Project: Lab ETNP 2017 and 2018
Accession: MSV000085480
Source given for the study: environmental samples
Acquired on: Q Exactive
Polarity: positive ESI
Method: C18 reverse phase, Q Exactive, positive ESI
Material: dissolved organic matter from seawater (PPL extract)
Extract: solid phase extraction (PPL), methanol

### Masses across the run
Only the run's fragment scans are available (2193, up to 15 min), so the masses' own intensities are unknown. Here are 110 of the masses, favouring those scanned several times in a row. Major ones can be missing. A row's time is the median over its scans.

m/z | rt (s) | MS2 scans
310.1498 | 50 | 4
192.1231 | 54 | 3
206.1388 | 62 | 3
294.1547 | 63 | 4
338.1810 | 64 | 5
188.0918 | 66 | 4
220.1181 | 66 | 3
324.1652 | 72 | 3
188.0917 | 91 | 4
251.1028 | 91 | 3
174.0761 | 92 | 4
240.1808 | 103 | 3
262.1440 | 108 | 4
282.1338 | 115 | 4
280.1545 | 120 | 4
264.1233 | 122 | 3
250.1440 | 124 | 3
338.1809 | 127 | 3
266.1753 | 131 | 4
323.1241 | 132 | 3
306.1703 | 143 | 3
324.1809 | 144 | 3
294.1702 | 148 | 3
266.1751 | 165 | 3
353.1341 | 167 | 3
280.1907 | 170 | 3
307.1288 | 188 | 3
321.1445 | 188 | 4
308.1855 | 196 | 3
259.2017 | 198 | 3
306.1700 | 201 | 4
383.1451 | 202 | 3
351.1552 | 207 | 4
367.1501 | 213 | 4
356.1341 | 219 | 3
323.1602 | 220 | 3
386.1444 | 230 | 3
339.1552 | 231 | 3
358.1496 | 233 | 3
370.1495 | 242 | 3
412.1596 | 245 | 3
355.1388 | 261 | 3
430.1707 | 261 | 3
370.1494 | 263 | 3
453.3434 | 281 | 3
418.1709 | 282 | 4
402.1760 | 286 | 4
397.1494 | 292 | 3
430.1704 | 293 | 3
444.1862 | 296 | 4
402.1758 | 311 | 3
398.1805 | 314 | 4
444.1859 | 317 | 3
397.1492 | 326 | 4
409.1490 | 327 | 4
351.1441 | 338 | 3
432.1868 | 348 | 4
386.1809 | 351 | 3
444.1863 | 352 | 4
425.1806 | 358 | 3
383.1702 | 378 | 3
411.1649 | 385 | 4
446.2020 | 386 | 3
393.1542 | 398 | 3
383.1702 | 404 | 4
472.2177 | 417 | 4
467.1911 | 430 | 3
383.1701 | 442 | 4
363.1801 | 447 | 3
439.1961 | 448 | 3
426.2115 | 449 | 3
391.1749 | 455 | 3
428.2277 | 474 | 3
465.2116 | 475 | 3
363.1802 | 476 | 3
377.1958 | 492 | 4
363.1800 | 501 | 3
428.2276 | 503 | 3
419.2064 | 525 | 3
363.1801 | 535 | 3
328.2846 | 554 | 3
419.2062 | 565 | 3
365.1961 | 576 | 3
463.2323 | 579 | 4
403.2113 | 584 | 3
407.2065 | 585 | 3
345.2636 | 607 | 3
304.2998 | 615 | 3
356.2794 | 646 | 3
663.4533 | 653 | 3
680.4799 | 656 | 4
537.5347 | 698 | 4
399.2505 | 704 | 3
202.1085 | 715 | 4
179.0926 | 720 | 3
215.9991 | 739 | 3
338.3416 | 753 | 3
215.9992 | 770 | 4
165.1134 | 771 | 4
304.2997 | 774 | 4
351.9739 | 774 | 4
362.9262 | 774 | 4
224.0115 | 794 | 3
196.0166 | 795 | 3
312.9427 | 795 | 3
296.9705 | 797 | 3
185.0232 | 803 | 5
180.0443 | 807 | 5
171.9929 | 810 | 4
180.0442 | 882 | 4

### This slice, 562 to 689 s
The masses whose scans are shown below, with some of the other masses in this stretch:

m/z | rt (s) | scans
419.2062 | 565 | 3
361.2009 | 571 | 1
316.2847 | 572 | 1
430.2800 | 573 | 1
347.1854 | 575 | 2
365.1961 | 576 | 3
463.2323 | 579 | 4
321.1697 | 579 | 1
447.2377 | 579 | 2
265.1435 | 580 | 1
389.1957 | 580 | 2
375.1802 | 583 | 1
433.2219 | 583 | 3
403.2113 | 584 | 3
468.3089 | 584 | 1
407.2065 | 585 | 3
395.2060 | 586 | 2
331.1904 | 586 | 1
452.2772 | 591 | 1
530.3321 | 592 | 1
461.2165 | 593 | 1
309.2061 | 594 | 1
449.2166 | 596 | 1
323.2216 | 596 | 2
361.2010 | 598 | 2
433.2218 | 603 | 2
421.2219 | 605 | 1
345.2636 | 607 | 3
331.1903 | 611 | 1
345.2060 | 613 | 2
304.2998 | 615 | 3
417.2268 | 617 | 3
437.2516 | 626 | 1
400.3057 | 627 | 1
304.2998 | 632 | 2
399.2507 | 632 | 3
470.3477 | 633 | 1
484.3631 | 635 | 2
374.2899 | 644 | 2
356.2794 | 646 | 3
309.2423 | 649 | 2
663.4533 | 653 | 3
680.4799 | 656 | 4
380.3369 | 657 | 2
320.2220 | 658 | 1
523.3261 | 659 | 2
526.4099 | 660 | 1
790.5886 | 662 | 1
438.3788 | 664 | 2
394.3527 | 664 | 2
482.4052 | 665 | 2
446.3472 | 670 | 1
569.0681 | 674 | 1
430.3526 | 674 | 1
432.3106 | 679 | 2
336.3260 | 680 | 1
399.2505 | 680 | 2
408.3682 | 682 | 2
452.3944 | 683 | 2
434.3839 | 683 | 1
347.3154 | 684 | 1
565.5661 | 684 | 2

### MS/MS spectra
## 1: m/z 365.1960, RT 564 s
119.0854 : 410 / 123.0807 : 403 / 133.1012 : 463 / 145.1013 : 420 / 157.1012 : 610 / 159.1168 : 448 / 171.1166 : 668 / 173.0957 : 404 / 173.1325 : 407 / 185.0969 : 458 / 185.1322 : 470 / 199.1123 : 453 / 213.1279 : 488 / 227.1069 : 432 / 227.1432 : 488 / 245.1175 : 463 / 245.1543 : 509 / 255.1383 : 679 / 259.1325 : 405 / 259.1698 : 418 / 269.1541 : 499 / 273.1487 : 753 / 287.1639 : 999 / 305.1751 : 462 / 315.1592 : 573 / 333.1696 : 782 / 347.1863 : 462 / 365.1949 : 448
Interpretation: C20H29O6+; most likely C20H28O6 as [M+H]+. No structure assigned. Estimated probability 0.87.
Peaks:
  119.0854 C9H11+
  123.0807 C8H11O+
  133.1012 C10H13+
  145.1013 C11H13+
  157.1012 C12H13+
  159.1168 C12H15+
  171.1166 C13H15+
  173.0957 C12H13O+
  173.1325 C13H17+
  185.0969 C13H13O+
  185.1322 C14H17+
  199.1123 C14H15O+
  213.1279 C15H17O+
  227.1432 C16H19O+
  245.1175 C15H17O3+
  245.1543 C16H21O2+
  255.1383 C17H19O2+
  259.1325 C16H19O3+
  259.1698 C17H23O2+
  269.1541 C18H21O2+
  273.1487 C17H21O3+
  287.1639 C18H23O3+
  305.1751 C18H25O4+
  315.1592 C19H23O4+
  333.1696 C19H25O5+
  347.1863 C20H27O5+
  365.1949 C20H29O6+ (precursor)

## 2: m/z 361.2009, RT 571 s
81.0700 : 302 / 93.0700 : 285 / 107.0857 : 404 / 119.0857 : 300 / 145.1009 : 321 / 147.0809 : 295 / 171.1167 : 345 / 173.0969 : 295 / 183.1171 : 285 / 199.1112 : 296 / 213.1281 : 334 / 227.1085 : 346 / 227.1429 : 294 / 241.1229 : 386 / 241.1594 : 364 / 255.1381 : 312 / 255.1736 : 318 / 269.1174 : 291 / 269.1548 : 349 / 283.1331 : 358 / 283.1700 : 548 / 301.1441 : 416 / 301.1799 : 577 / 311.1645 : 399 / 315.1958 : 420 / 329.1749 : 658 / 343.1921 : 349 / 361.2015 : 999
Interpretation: Composition C21H29O5+; not identified further. Estimated probability 0.99.
Peaks:
  81.0700 C6H9+
  93.0700 C7H9+
  107.0857 C8H11+
  119.0857 C9H11+
  145.1009 C11H13+
  147.0809 C10H11O+
  171.1167 C13H15+
  173.0969 C12H13O+
  183.1171 C14H15+
  199.1112 C14H15O+
  213.1281 C15H17O+
  227.1429 C16H19O+
  241.1229 C16H17O2+
  241.1594 C17H21O+
  255.1381 C17H19O2+
  255.1736 C18H23O+
  283.1331 C18H19O3+
  283.1700 C19H23O2+
  301.1441 C18H21O4+
  301.1799 C19H25O3+
  311.1645 C20H23O3+
  315.1958 C20H27O3+
  329.1749 C20H25O4+
  361.2015 C21H29O5+ (precursor)

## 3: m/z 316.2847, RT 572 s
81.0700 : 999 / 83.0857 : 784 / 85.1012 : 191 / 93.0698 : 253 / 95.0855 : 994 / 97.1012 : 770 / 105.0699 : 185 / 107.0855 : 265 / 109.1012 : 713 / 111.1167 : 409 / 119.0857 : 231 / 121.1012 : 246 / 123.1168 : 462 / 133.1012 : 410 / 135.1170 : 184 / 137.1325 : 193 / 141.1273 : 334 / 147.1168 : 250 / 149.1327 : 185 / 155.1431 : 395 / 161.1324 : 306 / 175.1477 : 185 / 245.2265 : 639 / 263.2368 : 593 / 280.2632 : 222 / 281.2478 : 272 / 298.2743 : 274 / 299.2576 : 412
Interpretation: Composition C18H38NO3+; not identified further. Estimated probability 1.00.
Peaks:
  81.0700 C6H9+
  83.0857 C6H11+
  85.1012 C6H13+
  93.0698 C7H9+
  95.0855 C7H11+
  97.1012 C7H13+
  105.0699 C8H9+
  107.0855 C8H11+
  109.1012 C8H13+
  111.1167 C8H15+
  119.0857 C9H11+
  121.1012 C9H13+
  123.1168 C9H15+
  133.1012 C10H13+
  135.1170 C10H15+
  137.1325 C10H17+
  141.1273 C9H17O+
  147.1168 C11H15+
  149.1327 C11H17+
  155.1431 C10H19O+
  161.1324 C12H17+
  245.2265 C18H29+
  263.2368 C18H31O+
  280.2632 C18H34NO+
  281.2478 C18H33O2+
  298.2743 C18H36NO2+
  299.2576 C18H35O3+

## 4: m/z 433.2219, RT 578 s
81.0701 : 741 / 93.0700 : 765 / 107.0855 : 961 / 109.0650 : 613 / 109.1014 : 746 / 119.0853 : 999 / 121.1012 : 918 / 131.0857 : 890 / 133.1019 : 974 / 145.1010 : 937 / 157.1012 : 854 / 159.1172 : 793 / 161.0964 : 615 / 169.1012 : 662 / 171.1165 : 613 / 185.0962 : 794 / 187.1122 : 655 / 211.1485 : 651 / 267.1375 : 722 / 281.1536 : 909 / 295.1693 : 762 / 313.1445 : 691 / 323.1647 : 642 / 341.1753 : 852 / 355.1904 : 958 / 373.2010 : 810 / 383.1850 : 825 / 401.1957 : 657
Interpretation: Composition C24H33O7+; not identified further. Estimated probability 1.00.
Peaks:
  81.0701 C6H9+
  93.0700 C7H9+
  107.0855 C8H11+
  109.0650 C7H9O+
  109.1014 C8H13+
  119.0853 C9H11+
  121.1012 C9H13+
  131.0857 C10H11+
  133.1019 C10H13+
  145.1010 C11H13+
  157.1012 C12H13+
  159.1172 C12H15+
  161.0964 C11H13O+
  169.1012 C13H13+
  171.1165 C13H15+
  185.0962 C13H13O+
  187.1122 C13H15O+
  211.1485 C16H19+
  267.1375 C18H19O2+
  281.1536 C19H21O2+
  295.1693 C20H23O2+
  323.1647 C21H23O3+
  341.1753 C21H25O4+
  355.1904 C22H27O4+
  373.2010 C22H29O5+
  383.1850 C23H27O5+
  401.1957 C23H29O6+

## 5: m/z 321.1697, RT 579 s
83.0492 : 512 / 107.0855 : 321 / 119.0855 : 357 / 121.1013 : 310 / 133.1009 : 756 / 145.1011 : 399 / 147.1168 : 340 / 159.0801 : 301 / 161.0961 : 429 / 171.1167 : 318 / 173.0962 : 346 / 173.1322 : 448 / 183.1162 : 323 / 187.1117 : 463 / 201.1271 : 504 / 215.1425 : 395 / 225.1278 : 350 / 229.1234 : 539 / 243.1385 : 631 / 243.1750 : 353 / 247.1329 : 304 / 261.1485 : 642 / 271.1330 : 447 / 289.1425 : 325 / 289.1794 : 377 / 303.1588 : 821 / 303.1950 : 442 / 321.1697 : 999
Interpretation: C18H25O5+; most likely C18H24O5 as [M+H]+. No structure assigned. Estimated probability 0.84.
Peaks:
  83.0492 C5H7O+
  107.0855 C8H11+
  119.0855 C9H11+
  121.1013 C9H13+
  133.1009 C10H13+
  145.1011 C11H13+
  147.1168 C11H15+
  159.0801 C11H11O+
  161.0961 C11H13O+
  171.1167 C13H15+
  173.0962 C12H13O+
  173.1322 C13H17+
  183.1162 C14H15+
  187.1117 C13H15O+
  201.1271 C14H17O+
  215.1425 C15H19O+
  225.1278 C16H17O+
  243.1385 C16H19O2+
  243.1750 C17H23O+
  247.1329 C15H19O3+
  261.1485 C16H21O3+
  271.1330 C17H19O3+
  289.1425 C17H21O4+
  303.1588 C18H23O4+
  321.1697 C18H25O5+ (precursor)

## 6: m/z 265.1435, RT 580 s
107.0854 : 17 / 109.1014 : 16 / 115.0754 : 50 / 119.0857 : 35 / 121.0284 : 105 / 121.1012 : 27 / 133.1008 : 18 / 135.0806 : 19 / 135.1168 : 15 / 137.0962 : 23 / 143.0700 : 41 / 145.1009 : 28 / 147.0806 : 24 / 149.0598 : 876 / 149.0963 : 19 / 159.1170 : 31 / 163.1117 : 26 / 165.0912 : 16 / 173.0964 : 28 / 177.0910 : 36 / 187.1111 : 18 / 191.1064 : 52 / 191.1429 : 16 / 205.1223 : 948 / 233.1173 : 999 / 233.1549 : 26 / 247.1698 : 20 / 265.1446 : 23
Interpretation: Composition C15H21O4+; not identified further. Estimated probability 1.00. Likely class: Organooxygen compounds.
Peaks:
  115.0754 C6H11O2+
  121.0284 C7H5O2+
  143.0700 C7H11O3+
  149.0598 C9H9O2+
  191.1064 C12H15O2+
  205.1223 C13H17O2+
  233.1173 C14H17O3+
  265.1446 C15H21O4+ (precursor)

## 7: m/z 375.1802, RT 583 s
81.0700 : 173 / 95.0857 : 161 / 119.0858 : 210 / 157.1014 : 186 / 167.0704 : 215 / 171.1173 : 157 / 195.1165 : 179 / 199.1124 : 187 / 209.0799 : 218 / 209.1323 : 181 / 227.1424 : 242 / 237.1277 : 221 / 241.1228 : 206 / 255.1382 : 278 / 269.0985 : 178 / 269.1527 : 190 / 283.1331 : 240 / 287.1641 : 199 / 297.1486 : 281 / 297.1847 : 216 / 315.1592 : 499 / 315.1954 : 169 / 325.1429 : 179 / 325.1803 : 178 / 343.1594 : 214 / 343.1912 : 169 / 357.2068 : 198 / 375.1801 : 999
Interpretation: Composition C21H27O6+; not identified further. Estimated probability 0.99.
Peaks:
  81.0700 C6H9+
  95.0857 C7H11+
  119.0858 C9H11+
  157.1014 C12H13+
  167.0704 C9H11O3+
  171.1173 C13H15+
  195.1165 C15H15+
  199.1124 C14H15O+
  209.0799 C11H13O4+
  209.1323 C16H17+
  227.1424 C16H19O+
  237.1277 C17H17O+
  241.1228 C16H17O2+
  255.1382 C17H19O2+
  269.1527 C18H21O2+
  283.1331 C18H19O3+
  287.1641 C18H23O3+
  297.1486 C19H21O3+
  297.1847 C20H25O2+
  315.1592 C19H23O4+
  325.1429 C20H21O4+
  375.1801 C21H27O6+ (precursor)

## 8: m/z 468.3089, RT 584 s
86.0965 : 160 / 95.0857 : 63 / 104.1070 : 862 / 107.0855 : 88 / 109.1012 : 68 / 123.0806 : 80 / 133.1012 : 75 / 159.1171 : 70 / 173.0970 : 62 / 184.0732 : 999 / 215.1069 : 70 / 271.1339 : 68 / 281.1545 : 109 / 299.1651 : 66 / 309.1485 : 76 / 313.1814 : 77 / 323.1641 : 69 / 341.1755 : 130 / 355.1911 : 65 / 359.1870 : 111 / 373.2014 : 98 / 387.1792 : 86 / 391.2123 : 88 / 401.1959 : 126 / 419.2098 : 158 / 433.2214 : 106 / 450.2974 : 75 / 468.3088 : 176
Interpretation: Lipid: LPC 14:0 (C22H46NO7P, [M+H]+).
Peaks:
  86.0965 C5H12N+
  95.0857 C7H11+
  104.1070 C5H14NO+
  107.0855 C8H11+
  109.1012 C8H13+
  123.0806 C8H11O+
  133.1012 C10H13+
  159.1171 C12H15+
  173.0970 C12H13O+
  184.0732 C5H15NO4P+
  215.1069 C14H15O2+
  450.2974 C22H45NO6P+
  468.3088 C22H47NO7P+ (precursor)

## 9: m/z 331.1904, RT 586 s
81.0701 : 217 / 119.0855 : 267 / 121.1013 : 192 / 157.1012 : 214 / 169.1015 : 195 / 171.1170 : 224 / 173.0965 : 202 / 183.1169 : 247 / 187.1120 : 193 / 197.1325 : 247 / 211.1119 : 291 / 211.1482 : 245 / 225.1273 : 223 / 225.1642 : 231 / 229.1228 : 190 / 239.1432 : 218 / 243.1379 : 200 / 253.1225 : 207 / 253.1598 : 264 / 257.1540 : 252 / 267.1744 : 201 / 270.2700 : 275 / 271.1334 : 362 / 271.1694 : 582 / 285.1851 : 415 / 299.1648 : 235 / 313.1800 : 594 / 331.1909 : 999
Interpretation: Composition C20H27O4+; not identified further. Estimated probability 1.00.
Peaks:
  81.0701 C6H9+
  119.0855 C9H11+
  121.1013 C9H13+
  157.1012 C12H13+
  169.1015 C13H13+
  171.1170 C13H15+
  173.0965 C12H13O+
  183.1169 C14H15+
  187.1120 C13H15O+
  197.1325 C15H17+
  211.1119 C15H15O+
  211.1482 C16H19+
  225.1273 C16H17O+
  225.1642 C17H21+
  229.1228 C15H17O2+
  239.1432 C17H19O+
  243.1379 C16H19O2+
  253.1225 C17H17O2+
  257.1540 C17H21O2+
  267.1744 C19H23O+
  271.1334 C17H19O3+
  271.1694 C18H23O2+
  285.1851 C19H25O2+
  299.1648 C19H23O3+
  313.1800 C20H25O3+
  331.1909 C20H27O4+ (precursor)

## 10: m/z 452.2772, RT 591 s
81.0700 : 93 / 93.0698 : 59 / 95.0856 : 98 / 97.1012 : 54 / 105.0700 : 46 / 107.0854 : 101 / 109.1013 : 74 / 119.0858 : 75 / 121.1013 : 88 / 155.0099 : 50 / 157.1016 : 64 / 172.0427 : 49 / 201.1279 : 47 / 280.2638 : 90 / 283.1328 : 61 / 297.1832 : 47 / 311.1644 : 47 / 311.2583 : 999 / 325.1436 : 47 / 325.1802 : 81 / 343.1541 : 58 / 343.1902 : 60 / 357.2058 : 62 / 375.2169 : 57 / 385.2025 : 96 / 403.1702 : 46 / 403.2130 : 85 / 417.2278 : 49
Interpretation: Level 3: LPE 16:1 | C21H42NO7P | [M+H]+. The chain is known only by its carbons and double bonds.
Peaks:
  81.0700 C6H9+
  93.0698 C7H9+
  95.0856 C7H11+
  97.1012 C7H13+
  105.0700 C8H9+
  107.0854 C8H11+
  109.1013 C8H13+
  119.0858 C9H11+
  121.1013 C9H13+
  155.0099 C3H8O5P+
  157.1016 C12H13+
  201.1279 C14H17O+
  280.2638 C18H34NO+
  297.1832 C13H30O5P+
  311.2583 C19H35O3+

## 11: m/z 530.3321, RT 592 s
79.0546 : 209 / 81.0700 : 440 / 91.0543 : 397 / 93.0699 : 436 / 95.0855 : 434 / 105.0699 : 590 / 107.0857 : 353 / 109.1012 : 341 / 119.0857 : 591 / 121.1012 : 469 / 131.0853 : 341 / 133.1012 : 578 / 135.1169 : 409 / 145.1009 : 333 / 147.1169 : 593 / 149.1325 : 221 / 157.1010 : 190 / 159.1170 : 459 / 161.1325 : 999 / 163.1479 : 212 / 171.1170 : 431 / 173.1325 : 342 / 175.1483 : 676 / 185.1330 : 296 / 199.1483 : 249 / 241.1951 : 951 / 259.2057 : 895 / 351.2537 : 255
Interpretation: C27H48NO9+; most likely C27H44O9 as [M+NH4]+. No structure assigned. Estimated probability 0.97.
Peaks:
  79.0546 C6H7+
  81.0700 C6H9+
  91.0543 C7H7+
  93.0699 C7H9+
  95.0855 C7H11+
  105.0699 C8H9+
  107.0857 C8H11+
  109.1012 C8H13+
  119.0857 C9H11+
  121.1012 C9H13+
  131.0853 C10H11+
  133.1012 C10H13+
  135.1169 C10H15+
  145.1009 C11H13+
  147.1169 C11H15+
  149.1325 C11H17+
  157.1010 C12H13+
  159.1170 C12H15+
  161.1325 C12H17+
  163.1479 C12H19+
  171.1170 C13H15+
  173.1325 C13H17+
  175.1483 C13H19+
  185.1330 C14H17+
  199.1483 C15H19+
  241.1951 C18H25+
  259.2057 C18H27O+
  351.2537 C21H35O4+

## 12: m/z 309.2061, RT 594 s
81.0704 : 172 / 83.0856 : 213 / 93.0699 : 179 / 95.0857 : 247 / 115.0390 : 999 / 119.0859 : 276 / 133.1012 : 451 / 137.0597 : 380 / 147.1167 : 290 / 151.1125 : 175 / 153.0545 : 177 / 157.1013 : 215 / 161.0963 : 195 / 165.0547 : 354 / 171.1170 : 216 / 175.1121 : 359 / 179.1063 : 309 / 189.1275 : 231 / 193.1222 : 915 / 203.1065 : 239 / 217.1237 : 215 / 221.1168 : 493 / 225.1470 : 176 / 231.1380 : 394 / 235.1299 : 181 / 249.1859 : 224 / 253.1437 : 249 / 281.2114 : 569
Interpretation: Composition C18H29O4+; not identified further. Estimated probability 0.99.
Peaks:
  81.0704 C6H9+
  83.0856 C6H11+
  93.0699 C7H9+
  95.0857 C7H11+
  115.0390 C5H7O3+
  119.0859 C9H11+
  133.1012 C10H13+
  137.0597 C8H9O2+
  147.1167 C11H15+
  151.1125 C10H15O+
  153.0545 C8H9O3+
  157.1013 C12H13+
  161.0963 C11H13O+
  165.0547 C9H9O3+
  175.1121 C12H15O+
  179.1063 C11H15O2+
  189.1275 C13H17O+
  193.1222 C12H17O2+
  221.1168 C13H17O3+
  231.1380 C15H19O2+
  249.1859 C16H25O2+
  253.1437 C14H21O4+
  281.2114 C17H29O3+

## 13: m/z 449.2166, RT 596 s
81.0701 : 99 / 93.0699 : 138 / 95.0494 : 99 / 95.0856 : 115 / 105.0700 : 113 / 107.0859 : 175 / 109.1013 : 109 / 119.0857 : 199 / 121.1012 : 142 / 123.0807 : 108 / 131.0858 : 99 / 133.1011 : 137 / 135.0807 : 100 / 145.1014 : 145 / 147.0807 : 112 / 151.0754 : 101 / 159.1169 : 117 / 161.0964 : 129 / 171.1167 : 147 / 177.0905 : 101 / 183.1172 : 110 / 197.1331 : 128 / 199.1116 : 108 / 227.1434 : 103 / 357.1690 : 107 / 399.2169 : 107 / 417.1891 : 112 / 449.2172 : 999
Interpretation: Composition C24H33O8+; not identified further. Estimated probability 0.98.
Peaks:
  81.0701 C6H9+
  93.0699 C7H9+
  95.0494 C6H7O+
  95.0856 C7H11+
  105.0700 C8H9+
  107.0859 C8H11+
  109.1013 C8H13+
  119.0857 C9H11+
  121.1012 C9H13+
  123.0807 C8H11O+
  131.0858 C10H11+
  133.1011 C10H13+
  135.0807 C9H11O+
  145.1014 C11H13+
  147.0807 C10H11O+
  151.0754 C9H11O2+
  159.1169 C12H15+
  161.0964 C11H13O+
  171.1167 C13H15+
  177.0905 C11H13O2+
  183.1172 C14H15+
  197.1331 C15H17+
  199.1116 C14H15O+
  227.1434 C16H19O+
  357.1690 C21H25O5+
  449.2172 C24H33O8+ (precursor)

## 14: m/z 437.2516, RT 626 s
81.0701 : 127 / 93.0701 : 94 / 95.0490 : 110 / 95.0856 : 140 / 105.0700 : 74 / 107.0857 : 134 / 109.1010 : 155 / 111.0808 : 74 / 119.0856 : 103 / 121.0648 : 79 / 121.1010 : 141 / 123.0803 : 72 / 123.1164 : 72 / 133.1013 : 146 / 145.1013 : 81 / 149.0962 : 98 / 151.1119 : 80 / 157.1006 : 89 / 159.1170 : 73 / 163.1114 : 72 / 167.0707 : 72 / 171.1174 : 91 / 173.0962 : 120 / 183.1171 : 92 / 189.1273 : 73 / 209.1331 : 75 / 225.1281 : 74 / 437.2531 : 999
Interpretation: Ion formula probably C24H37O7+. This ion alone may not settle the call. Estimated probability 0.90.
Peaks:
  81.0701 C6H9+
  93.0701 C7H9+
  95.0490 C6H7O+
  95.0856 C7H11+
  105.0700 C8H9+
  107.0857 C8H11+
  109.1010 C8H13+
  111.0808 C7H11O+
  119.0856 C9H11+
  121.0648 C8H9O+
  121.1010 C9H13+
  123.0803 C8H11O+
  123.1164 C9H15+
  133.1013 C10H13+
  145.1013 C11H13+
  149.0962 C10H13O+
  151.1119 C10H15O+
  157.1006 C12H13+
  159.1170 C12H15+
  163.1114 C11H15O+
  167.0707 C9H11O3+
  171.1174 C13H15+
  173.0962 C12H13O+
  183.1171 C14H15+
  189.1273 C13H17O+
  209.1331 C16H17+
  225.1281 C16H17O+
  437.2531 C24H37O7+ (precursor)

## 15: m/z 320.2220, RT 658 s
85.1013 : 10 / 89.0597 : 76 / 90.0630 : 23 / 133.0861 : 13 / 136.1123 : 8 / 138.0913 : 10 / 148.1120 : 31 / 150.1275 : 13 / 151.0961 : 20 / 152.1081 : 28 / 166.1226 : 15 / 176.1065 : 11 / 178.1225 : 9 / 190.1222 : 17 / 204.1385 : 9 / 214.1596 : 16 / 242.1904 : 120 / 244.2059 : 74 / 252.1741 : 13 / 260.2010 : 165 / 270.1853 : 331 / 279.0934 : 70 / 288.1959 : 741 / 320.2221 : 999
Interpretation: C19H30NO3+; most likely C19H29NO3 as [M+H]+. No structure assigned. Estimated probability 0.86.
Peaks:
  148.1120 C10H14N+
  242.1904 C17H24N+
  244.2059 C17H26N+
  260.2010 C17H26NO+
  270.1853 C18H24NO+
  288.1959 C18H26NO2+
  320.2221 C19H30NO3+ (precursor)

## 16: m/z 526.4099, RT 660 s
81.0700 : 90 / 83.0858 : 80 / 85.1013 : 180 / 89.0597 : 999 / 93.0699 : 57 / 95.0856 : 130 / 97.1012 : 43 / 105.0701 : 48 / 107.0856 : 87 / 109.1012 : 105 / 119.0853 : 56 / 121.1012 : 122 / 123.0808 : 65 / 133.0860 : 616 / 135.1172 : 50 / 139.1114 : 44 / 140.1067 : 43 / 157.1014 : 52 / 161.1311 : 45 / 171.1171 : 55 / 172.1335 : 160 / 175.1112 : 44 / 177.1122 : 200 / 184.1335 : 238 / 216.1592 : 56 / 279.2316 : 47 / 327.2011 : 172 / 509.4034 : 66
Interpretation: Ion formula probably C30H56NO6+. Estimated probability 0.72.
Peaks:
  81.0700 C6H9+
  83.0858 C6H11+
  85.1013 C6H13+
  93.0699 C7H9+
  95.0856 C7H11+
  97.1012 C7H13+
  105.0701 C8H9+
  107.0856 C8H11+
  109.1012 C8H13+
  119.0853 C9H11+
  121.1012 C9H13+
  123.0808 C8H11O+
  135.1172 C10H15+
  139.1114 C9H15O+
  140.1067 C8H14NO+
  157.1014 C12H13+
  171.1171 C13H15+
  172.1335 C9H18NO2+
  175.1112 C12H15O+
  184.1335 C10H18NO2+
  216.1592 C11H22NO3+
  279.2316 C18H31O2+

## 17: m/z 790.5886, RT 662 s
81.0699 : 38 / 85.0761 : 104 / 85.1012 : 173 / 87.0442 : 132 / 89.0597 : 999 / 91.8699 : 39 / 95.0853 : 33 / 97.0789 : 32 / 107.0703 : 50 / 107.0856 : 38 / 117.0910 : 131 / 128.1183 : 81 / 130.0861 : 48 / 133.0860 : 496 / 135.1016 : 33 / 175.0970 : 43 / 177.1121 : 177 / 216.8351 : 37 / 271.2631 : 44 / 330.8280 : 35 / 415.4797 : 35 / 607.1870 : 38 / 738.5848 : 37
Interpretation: C39H84NO14+; most likely C39H80O14 as [M+NH4]+. No structure assigned. Estimated probability 0.81.
Structure candidates for C39H80O14 [M+NH4]+, most likely first:
  0.45 CCCCCCCCCCCCCOCCOCCOCCOCCOCCOCCOCCOCCOCCOCCOCCOCCOCCO
  0.05 CC(C)CCCCCCCCCCOCCOCCOCCOCCOCCOCCOCCOCCOCCOCCOCCOCCOCCO
  0.50 none of these
Peaks:
  85.1012 C6H13+
  87.0442 C4H7O2+
  89.0597 C4H9O2+
  107.0703 C4H11O3+
  117.0910 C6H13O2+
  133.0860 C6H13O3+
  175.0970 C8H15O4+
  177.1121 C8H17O4+
  271.2631 C17H35O2+

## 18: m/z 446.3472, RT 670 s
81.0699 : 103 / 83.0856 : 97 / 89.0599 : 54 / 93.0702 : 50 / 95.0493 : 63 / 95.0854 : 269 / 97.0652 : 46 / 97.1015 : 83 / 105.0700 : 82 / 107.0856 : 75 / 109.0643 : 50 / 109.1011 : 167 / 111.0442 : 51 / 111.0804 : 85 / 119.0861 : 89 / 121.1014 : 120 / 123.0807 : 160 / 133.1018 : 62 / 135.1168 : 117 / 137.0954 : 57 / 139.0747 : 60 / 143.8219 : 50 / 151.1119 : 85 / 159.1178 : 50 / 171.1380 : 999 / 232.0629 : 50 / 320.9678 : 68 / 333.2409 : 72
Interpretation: Ion formula probably C24H48NO6+. Estimated probability 0.64.
Peaks:
  81.0699 C6H9+
  83.0856 C6H11+
  93.0702 C7H9+
  95.0493 C6H7O+
  95.0854 C7H11+
  97.0652 C6H9O+
  97.1015 C7H13+
  105.0700 C8H9+
  107.0856 C8H11+
  109.0643 C7H9O+
  109.1011 C8H13+
  111.0442 C6H7O2+
  111.0804 C7H11O+
  119.0861 C9H11+
  121.1014 C9H13+
  123.0807 C8H11O+
  133.1018 C10H13+
  135.1168 C10H15+
  137.0954 C9H13O+
  139.0747 C8H11O2+
  151.1119 C10H15O+
  159.1178 C12H15+
  171.1380 C10H19O2+

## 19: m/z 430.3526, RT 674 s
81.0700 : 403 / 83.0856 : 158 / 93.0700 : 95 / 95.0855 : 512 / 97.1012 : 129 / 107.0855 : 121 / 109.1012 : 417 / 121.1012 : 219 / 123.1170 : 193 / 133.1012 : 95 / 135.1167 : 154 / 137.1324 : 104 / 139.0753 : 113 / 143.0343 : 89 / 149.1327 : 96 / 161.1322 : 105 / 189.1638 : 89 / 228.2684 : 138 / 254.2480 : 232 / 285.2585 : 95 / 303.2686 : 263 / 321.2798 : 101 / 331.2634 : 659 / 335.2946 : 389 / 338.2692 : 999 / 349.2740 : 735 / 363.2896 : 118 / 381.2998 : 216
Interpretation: Composition C24H48NO5+; not identified further. Estimated probability 1.00.
Peaks:
  81.0700 C6H9+
  83.0856 C6H11+
  93.0700 C7H9+
  95.0855 C7H11+
  97.1012 C7H13+
  107.0855 C8H11+
  109.1012 C8H13+
  121.1012 C9H13+
  123.1170 C9H15+
  133.1012 C10H13+
  135.1167 C10H15+
  137.1324 C10H17+
  139.0753 C8H11O2+
  143.0343 C6H7O4+
  149.1327 C11H17+
  161.1322 C12H17+
  189.1638 C14H21+
  228.2684 C15H34N+
  254.2480 C16H32NO+
  285.2585 C21H33+
  303.2686 C21H35O+
  321.2798 C21H37O2+
  331.2634 C22H35O2+
  335.2946 C22H39O2+
  349.2740 C22H37O3+
  363.2896 C23H39O3+
  381.2998 C23H41O4+

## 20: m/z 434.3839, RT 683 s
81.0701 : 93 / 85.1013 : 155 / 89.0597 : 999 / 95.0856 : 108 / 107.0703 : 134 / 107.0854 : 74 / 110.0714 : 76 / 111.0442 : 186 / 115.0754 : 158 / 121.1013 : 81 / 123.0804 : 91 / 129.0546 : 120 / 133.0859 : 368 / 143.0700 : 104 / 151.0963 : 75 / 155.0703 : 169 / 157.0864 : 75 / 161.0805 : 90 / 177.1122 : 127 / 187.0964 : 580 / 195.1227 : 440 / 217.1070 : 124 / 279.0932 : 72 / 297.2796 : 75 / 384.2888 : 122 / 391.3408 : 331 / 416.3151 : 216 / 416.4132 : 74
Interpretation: Ion formula probably C24H52NO5+. Estimated probability 0.56.
Peaks:
  81.0701 C6H9+
  85.1013 C6H13+
  95.0856 C7H11+
  107.0703 C4H11O3+
  107.0854 C8H11+
  111.0442 C6H7O2+
  115.0754 C6H11O2+
  121.1013 C9H13+
  123.0804 C8H11O+
  129.0546 C6H9O3+
  143.0700 C7H11O3+
  151.0963 C6H15O4+
  155.0703 C8H11O3+
  157.0864 C8H13O3+
  161.0805 C7H13O4+
  187.0964 C9H15O4+
  195.1227 C8H19O5+
  391.3408 C22H47O5+

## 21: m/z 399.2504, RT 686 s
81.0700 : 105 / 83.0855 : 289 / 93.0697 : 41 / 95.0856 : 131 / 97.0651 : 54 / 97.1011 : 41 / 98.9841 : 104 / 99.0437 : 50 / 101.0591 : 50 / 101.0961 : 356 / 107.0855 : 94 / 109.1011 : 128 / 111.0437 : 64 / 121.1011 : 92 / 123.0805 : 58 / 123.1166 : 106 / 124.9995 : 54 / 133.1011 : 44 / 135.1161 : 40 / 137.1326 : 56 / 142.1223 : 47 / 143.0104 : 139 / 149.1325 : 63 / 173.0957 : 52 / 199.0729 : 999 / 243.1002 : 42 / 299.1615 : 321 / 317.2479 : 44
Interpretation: [M+H]+ of C18H39O7P, probably Tri(butoxyethyl)phosphate, CCCCOCCOP(=O)(OCCOCCCC)OCCOCCCC. Estimated probability 0.88. Likely class: Organic phosphoric acids and derivatives.
Structure candidates for C18H39O7P [M+H]+, most likely first:
  0.88 Tri(butoxyethyl)phosphate, CCCCOCCOP(=O)(OCCOCCCC)OCCOCCCC
  0.12 none of these
Peaks:
  81.0700 C6H9+
  83.0855 C6H11+
  93.0697 C7H9+
  95.0856 C7H11+
  97.0651 C6H9O+
  97.1011 C7H13+
  98.9841 H4O4P+
  99.0437 C5H7O2+
  101.0591 C5H9O2+
  101.0961 C6H13O+ (*CCOCCCC)
  107.0855 C8H11+
  109.1011 C8H13+
  111.0437 C6H7O2+
  121.1011 C9H13+
  123.0805 C8H11O+
  123.1166 C9H15+
  124.9995 C2H6O4P+
  133.1011 C10H13+
  135.1161 C10H15+
  137.1326 C10H17+
  143.0104 C2H8O5P+
  149.1325 C11H17+
  173.0957 C12H13O+
  199.0729 C6H16O5P+
  243.1002 C8H20O6P+
  299.1615 C12H28O6P+ (*OP(=O)(OCCOCCCC)OCCOCCCC)

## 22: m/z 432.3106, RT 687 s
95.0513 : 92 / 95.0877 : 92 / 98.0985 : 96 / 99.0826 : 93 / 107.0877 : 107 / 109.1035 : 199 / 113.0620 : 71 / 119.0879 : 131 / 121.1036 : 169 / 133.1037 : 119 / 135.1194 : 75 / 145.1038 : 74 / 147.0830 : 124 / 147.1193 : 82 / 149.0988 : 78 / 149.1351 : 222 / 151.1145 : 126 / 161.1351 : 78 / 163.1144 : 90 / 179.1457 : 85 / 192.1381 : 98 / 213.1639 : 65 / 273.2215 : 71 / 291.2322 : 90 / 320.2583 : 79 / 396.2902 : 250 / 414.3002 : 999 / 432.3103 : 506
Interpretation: Composition C26H42NO4+; not identified further. This scan alone may not settle the call. Estimated probability 0.97.
Peaks:
  192.1381 C12H18NO+
  213.1639 C16H21+
  273.2215 C19H29O+
  291.2322 C19H31O2+
  320.2583 C20H34NO2+
  396.2902 C26H38NO2+
  414.3002 C26H40NO3+
  432.3103 C26H42NO4+ (precursor)

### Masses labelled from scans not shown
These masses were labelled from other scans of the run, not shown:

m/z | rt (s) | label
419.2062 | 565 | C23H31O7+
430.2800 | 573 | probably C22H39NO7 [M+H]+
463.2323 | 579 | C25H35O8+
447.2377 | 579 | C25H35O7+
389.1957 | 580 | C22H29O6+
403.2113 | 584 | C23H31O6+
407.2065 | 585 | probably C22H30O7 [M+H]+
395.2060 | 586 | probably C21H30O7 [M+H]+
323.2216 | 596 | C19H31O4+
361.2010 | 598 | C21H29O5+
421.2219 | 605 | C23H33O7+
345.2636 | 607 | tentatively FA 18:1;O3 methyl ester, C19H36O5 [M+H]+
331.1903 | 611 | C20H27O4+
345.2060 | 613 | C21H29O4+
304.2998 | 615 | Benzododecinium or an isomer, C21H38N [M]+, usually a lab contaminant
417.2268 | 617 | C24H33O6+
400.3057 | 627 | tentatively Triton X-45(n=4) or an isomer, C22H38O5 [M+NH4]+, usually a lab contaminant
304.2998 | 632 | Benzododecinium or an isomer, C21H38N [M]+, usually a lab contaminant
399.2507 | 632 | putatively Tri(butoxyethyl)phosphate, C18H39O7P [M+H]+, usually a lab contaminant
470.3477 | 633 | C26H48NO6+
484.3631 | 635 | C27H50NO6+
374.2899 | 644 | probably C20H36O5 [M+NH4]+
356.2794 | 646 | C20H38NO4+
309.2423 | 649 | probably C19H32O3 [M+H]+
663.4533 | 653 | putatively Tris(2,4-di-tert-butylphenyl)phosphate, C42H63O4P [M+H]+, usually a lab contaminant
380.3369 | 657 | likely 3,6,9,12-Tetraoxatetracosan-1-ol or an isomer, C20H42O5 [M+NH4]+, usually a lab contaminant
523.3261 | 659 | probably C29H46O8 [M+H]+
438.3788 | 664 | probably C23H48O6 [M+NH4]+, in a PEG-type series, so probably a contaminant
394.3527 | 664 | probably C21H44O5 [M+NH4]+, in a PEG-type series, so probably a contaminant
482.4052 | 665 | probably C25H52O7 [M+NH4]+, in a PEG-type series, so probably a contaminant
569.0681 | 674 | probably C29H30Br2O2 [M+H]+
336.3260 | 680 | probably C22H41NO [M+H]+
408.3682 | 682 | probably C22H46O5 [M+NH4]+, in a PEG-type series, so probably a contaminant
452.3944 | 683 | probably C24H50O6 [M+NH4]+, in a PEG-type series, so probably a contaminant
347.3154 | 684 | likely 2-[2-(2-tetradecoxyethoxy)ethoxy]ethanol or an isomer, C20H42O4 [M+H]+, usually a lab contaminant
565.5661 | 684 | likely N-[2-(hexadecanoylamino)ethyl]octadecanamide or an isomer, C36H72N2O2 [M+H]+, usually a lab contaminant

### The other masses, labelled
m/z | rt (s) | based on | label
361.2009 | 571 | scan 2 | C21H29O5+
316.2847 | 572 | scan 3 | C18H38NO3+
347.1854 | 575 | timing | probably [M+H-H2O]+ of the molecule that gives 365.1961 (C20H28O6)
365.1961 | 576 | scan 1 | probably C20H28O6 [M+H]+
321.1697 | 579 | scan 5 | probably C18H24O5 [M+H]+
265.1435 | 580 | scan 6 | C15H21O4+
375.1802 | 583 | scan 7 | C21H27O6+
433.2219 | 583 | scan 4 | C24H33O7+
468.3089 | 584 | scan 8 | LPC 14:0, C22H46NO7P [M+H]+
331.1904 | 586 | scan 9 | C20H27O4+
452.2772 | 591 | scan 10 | LPE 16:1, C21H42NO7P [M+H]+
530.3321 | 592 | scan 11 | probably C27H44O9 [M+NH4]+
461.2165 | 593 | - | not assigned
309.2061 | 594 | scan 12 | C18H29O4+
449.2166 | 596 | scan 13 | C24H33O8+
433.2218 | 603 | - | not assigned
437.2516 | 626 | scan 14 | tentatively C24H37O7+
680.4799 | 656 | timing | probably [M+NH4]+ of the molecule that gives 663.4533 (putatively Tris(2,4-di-tert-butylphenyl)phosphate), usually a lab contaminant
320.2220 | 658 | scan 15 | probably C19H29NO3 [M+H]+
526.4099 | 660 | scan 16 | tentatively C30H56NO6+
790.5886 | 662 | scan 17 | probably C39H80O14 [M+NH4]+
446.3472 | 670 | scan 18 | tentatively C24H48NO6+
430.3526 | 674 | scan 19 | C24H48NO5+
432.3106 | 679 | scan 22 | probably C26H42NO4+
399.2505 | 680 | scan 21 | likely Tri(butoxyethyl)phosphate, C18H39O7P [M+H]+, usually a lab contaminant
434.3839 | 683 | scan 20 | tentatively C24H52NO5+

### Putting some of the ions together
- At 576 s, 2 masses probably come from one molecule, C20H28O6: 365.1961 [M+H]+ and 347.1854 [M+H-H2O]+.
- At 653 s, 2 masses probably come from one molecule, putatively Tris(2,4-di-tert-butylphenyl)phosphate (C42H63O4P), usually a lab contaminant: 663.4533 [M+H]+ and 680.4799 [M+NH4]+.